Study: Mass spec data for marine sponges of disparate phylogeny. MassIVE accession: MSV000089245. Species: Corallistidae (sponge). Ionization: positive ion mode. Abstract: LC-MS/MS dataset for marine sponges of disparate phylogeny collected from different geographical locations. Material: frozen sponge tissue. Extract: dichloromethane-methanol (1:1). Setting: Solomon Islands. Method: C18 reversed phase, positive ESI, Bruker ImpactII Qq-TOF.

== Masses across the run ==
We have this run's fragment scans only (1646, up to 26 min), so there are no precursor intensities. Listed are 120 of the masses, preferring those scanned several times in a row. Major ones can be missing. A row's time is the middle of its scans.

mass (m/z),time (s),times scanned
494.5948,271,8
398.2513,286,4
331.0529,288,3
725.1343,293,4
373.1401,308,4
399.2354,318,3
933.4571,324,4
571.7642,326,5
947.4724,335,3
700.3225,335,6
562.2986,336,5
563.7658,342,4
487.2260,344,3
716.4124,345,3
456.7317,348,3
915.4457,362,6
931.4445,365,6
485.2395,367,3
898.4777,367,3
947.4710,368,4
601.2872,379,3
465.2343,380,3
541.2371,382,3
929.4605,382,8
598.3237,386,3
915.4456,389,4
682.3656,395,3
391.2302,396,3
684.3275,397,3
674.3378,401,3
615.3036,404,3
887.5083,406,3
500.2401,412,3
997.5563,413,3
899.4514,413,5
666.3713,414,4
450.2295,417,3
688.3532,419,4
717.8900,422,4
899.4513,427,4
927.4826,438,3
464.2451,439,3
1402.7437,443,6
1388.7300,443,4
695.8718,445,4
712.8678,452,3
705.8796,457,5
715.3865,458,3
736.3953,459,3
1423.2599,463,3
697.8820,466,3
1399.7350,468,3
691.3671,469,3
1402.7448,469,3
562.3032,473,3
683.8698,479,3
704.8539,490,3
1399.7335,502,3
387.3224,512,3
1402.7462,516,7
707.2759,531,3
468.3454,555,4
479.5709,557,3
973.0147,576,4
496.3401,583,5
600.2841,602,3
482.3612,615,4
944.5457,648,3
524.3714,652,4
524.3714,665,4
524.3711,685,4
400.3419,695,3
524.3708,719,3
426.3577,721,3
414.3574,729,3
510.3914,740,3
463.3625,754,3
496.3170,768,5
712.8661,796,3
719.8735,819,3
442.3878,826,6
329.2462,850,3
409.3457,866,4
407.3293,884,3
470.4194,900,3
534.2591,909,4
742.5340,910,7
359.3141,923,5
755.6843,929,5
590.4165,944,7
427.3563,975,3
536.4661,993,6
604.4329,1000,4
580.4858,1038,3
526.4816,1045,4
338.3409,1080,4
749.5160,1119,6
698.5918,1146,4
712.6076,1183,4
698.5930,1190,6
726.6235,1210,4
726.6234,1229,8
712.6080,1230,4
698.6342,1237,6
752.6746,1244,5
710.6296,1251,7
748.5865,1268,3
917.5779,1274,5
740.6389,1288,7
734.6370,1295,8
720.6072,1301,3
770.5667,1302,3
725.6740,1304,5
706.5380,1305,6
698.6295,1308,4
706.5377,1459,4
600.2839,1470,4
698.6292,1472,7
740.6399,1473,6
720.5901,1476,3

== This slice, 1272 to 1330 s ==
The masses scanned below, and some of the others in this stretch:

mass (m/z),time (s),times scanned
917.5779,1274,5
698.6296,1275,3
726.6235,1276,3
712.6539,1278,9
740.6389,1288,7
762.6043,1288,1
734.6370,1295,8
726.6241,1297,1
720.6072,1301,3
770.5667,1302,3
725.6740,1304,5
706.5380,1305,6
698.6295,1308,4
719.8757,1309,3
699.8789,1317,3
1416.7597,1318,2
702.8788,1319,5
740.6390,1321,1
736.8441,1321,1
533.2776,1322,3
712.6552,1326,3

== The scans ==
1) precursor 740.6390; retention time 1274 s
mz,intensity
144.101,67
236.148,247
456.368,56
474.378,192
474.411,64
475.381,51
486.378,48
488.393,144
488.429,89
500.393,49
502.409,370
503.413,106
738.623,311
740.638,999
Fragments are those of a DGTS or DGTA betaine lipid. Mass fits DGTS 34:0, C44H85NO7, as [M+H]+. Sum composition; the individual chains are not resolved.
Annotated peaks:
- 740.638 C44H86NO7+ (precursor)
- 502.409 C28H56NO6+
- 500.393 C28H54NO6+
- 488.429 C28H58NO5+
- 488.393 C27H54NO6+
- 486.378 C27H52NO6+
- 474.411 C27H56NO5+
- 474.378 C26H52NO6+
- 456.368 C26H50NO5+
- 236.148 C10H22NO5+
- 144.101 C7H14NO2+

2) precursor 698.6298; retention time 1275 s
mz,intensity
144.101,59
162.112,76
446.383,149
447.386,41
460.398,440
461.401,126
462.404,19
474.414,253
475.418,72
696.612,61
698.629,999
Tentative composition C42H84NO6+.
Annotated peaks:
- 698.629 C42H84NO6+ (precursor)
- 474.414 C27H56NO5+
- 460.398 C26H54NO5+
- 446.383 C25H52NO5+
- 162.112 C7H16NO3+
- 144.101 C7H14NO2+

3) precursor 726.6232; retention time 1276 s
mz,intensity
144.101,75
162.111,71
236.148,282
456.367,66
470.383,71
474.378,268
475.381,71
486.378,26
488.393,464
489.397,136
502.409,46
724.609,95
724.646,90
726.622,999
Lipid: DGTS 33:0 (C43H83NO7, [M+H]+). Sum composition; the individual chains are not resolved.
Annotated peaks:
- 726.622 C43H84NO7+ (precursor)
- 502.409 C28H56NO6+
- 488.393 C27H54NO6+
- 486.378 C27H52NO6+
- 474.378 C26H52NO6+
- 470.383 C27H52NO5+
- 456.367 C26H50NO5+
- 236.148 C10H22NO5+
- 162.111 C7H16NO3+
- 144.101 C7H14NO2+

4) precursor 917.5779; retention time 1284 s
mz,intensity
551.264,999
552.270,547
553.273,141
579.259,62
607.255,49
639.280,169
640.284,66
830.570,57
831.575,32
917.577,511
Tentative composition C56H77N4O7+.
Annotated peaks:
- 917.577 C56H77N4O7+ (precursor)
- 639.280 C36H39N4O7+
- 607.255 C35H35N4O6+
- 579.259 C34H35N4O5+
- 551.264 C33H35N4O4+
Candidates for C56H76N4O7 [M+H]+, with the chance of each:
- C=Cc1c(C)c2cc3nc(c4c5nc(cc6[nH]c(cc1[nH]2)c(C)c6CC)C(C)=C5C(=O)OC4(OC)C(=O)OC)C(CCC(=O)OCC=C(C)CCCC(C)CCCC(C)CCCC(C)C)C3C: 0.09
- C=Cc1c2[nH]c(c1C)C=C1N=C(C(=C(O)C(=O)OC)C3=NC(=CC4=NC(=C2)C(C)=C4CC)C(C)=C3C(=O)OC)C(CCC(=O)OCC=C(C)CCCC(C)CCCC(C)CCCC(C)C)C1C: 0.06
- not listed: 0.85

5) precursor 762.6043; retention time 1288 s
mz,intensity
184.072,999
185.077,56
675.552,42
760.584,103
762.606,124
[M+H]+ of PC 34:0, C42H84NO8P.
Annotated peaks:
- 184.072 C5H15NO4P+

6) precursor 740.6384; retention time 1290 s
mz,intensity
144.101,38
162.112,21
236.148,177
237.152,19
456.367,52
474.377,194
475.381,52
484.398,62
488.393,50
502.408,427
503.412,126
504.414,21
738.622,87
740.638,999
Level 3: DGTS 34:0 | C44H85NO7 | [M+H]+.
Annotated peaks:
- 740.638 C44H86NO7+ (precursor)
- 502.408 C28H56NO6+
- 488.393 C27H54NO6+
- 484.398 C28H54NO5+
- 474.377 C26H52NO6+
- 456.367 C26H50NO5+
- 236.148 C10H22NO5+
- 162.112 C7H16NO3+
- 144.101 C7H14NO2+

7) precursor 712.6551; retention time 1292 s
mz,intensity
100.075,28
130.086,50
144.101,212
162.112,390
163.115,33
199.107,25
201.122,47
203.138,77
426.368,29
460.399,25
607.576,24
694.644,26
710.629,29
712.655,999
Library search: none. Candidate ion formulas, none certain: C42H86N3O5+, score 0.11.

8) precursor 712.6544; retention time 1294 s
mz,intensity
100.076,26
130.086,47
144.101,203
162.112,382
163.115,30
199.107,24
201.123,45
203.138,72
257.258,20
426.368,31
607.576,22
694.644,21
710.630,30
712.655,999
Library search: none. Candidate ion formulas, none certain: C42H86N3O5+, score 0.12.

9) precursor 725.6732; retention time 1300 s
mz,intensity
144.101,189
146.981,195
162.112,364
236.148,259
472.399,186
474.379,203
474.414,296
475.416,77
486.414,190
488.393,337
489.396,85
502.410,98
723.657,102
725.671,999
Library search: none. No formula scored well.

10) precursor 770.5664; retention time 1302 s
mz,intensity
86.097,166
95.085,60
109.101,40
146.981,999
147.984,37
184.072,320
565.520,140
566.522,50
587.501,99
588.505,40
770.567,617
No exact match. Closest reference: PC 34:1 ([M+Na]+ 782.5670), shifted by -12.0000 (-C). (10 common, 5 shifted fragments) Formula C41H82NO8P, [M+Na]+. Treat the relationship as a lead only.
Annotated peaks:
- 770.567 C41H82NNaO8P+ (precursor)
- 565.520 C36H69O4+
- 146.981 C2H5NaO4P+
- 109.101 C8H13+
- 95.085 C7H11+
- 86.097 C5H12N+

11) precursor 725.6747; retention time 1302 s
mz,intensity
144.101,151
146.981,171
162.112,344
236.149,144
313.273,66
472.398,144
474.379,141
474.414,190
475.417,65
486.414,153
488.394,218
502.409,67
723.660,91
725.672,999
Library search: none. No formula scored well.

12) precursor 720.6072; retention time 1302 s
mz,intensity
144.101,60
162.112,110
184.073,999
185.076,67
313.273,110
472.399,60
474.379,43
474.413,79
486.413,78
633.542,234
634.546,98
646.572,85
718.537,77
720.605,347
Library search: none. Candidate ion formulas, none certain: C44H82NO6+, score 0.12.

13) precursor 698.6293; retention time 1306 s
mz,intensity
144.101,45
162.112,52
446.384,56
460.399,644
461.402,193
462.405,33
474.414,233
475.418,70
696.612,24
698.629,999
Tentative composition C42H84NO6+.
Annotated peaks:
- 698.629 C42H84NO6+ (precursor)
- 474.414 C27H56NO5+
- 460.399 C26H54NO5+
- 446.384 C25H52NO5+
- 162.112 C7H16NO3+
- 144.101 C7H14NO2+

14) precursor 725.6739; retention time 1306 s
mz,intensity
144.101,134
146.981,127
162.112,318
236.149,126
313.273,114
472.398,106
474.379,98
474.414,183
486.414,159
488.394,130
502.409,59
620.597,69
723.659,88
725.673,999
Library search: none. Candidate ion formulas, none certain: C44H89N2O5+, score 0.08.

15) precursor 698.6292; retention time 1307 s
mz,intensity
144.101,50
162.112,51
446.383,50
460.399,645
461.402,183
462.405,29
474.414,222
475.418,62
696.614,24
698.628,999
Tentative composition C42H84NO6+.
Annotated peaks:
- 698.628 C42H84NO6+ (precursor)
- 474.414 C27H56NO5+
- 460.399 C26H54NO5+
- 446.383 C25H52NO5+
- 162.112 C7H16NO3+
- 144.101 C7H14NO2+

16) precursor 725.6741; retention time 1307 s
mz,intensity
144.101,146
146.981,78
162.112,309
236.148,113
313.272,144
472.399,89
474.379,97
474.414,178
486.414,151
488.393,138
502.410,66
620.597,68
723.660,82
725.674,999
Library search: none. No formula scored well.

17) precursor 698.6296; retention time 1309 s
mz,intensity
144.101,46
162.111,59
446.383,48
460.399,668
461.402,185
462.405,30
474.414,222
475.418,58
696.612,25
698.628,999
Tentative composition C42H84NO6+.
Annotated peaks:
- 698.628 C42H84NO6+ (precursor)
- 474.414 C27H56NO5+
- 460.399 C26H54NO5+
- 446.383 C25H52NO5+
- 162.111 C7H16NO3+
- 144.101 C7H14NO2+

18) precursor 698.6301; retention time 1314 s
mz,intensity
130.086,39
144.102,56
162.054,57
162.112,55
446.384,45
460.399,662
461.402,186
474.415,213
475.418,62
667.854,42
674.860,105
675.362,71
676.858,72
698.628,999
Tentative composition C42H84NO6+.
Annotated peaks:
- 698.628 C42H84NO6+ (precursor)
- 474.415 C27H56NO5+
- 460.399 C26H54NO5+
- 446.384 C25H52NO5+
- 162.112 C7H16NO3+
- 162.054 C9H8NO2+
- 144.102 C7H14NO2+
- 130.086 C6H12NO2+

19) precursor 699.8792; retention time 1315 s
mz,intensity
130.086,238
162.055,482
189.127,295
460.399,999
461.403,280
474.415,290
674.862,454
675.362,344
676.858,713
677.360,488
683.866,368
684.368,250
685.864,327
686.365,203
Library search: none. No formula scored well.

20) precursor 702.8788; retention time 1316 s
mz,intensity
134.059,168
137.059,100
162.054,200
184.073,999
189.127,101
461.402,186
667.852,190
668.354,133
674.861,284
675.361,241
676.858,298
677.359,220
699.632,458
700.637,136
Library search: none. No formula scored well.

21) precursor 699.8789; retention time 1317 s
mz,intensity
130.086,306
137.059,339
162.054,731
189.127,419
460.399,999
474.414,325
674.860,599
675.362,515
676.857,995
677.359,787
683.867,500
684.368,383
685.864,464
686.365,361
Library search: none. No formula scored well.

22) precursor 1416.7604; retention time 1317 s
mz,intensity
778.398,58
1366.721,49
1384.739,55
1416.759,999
Tentative composition C66H106N13O21+.

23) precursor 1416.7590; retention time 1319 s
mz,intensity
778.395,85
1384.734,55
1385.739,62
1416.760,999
Tentative composition C66H106N13O21+.

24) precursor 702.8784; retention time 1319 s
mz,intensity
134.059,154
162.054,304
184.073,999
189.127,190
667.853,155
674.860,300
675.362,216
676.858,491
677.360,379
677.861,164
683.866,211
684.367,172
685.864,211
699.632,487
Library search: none. No formula scored well.

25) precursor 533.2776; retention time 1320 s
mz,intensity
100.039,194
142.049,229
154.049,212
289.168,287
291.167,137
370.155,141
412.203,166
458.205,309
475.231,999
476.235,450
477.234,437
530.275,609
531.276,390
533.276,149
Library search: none. No formula scored well. By mass alone: 142.049 C6H8NO3+, 100.039 C4H6NO2+.

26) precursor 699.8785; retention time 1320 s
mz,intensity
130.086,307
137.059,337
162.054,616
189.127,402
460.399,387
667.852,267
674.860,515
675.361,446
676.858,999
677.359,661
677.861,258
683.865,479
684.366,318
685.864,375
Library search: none. No formula scored well. Losses from the precursor: CH4O to 667.852.

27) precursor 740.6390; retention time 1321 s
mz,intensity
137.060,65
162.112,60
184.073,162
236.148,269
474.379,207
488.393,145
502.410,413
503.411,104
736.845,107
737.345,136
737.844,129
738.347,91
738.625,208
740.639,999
Lipid: DGTS 34:0 (C44H85NO7, [M+H]+). Only the total of carbons and double bonds is known.
Annotated peaks:
- 740.639 C44H86NO7+ (precursor)
- 502.410 C28H56NO6+
- 488.393 C27H54NO6+
- 474.379 C26H52NO6+
- 236.148 C10H22NO5+
- 162.112 C7H16NO3+
- 137.060 C8H9O2+

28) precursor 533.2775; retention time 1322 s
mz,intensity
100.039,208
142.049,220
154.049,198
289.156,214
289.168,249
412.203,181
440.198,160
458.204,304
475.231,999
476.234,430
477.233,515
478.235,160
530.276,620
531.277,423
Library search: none. No formula scored well. By mass alone: 100.039 C4H6NO2+.

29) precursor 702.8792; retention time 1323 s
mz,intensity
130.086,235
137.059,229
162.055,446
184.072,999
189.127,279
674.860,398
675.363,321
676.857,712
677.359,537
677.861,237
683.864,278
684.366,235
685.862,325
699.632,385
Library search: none. No formula scored well.

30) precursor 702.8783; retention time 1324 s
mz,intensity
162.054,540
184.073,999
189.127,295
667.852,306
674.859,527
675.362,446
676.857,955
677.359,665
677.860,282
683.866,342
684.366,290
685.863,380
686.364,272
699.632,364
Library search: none. No formula scored well.

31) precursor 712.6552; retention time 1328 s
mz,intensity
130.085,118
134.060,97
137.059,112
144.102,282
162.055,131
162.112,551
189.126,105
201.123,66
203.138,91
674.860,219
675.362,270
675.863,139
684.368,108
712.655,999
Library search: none. No formula scored well.

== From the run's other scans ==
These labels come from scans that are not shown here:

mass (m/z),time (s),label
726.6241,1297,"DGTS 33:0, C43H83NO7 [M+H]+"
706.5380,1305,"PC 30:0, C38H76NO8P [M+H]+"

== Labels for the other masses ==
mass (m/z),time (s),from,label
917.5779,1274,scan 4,tentatively C56H77N4O7+
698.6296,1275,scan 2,tentatively C42H84NO6+
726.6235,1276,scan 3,"DGTS 33:0, C43H83NO7 [M+H]+"
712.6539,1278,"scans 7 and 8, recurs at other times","not assigned (perhaps background, or a peak's tail)"
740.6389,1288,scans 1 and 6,"DGTS 34:0, C44H85NO7 [M+H]+"
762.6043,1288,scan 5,"PC 34:0, C42H84NO8P [M+H]+"
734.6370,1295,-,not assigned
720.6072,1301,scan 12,not assigned
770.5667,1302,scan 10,probably C41H82NO8P [M+Na]+
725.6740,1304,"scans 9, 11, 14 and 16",not assigned
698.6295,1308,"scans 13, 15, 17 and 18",tentatively C42H84NO6+
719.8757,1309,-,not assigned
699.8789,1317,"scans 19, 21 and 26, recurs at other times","not assigned (perhaps background, or a peak's tail)"
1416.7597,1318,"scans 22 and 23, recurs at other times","tentatively C66H106N13O21+ (perhaps background, or a peak's tail)"
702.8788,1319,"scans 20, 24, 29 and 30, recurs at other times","not assigned (perhaps background, or a peak's tail)"
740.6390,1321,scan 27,"DGTS 34:0, C44H85NO7 [M+H]+"
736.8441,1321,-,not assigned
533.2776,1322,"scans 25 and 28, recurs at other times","not assigned (perhaps background, or a peak's tail)"
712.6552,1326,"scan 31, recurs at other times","not assigned (perhaps background, or a peak's tail)"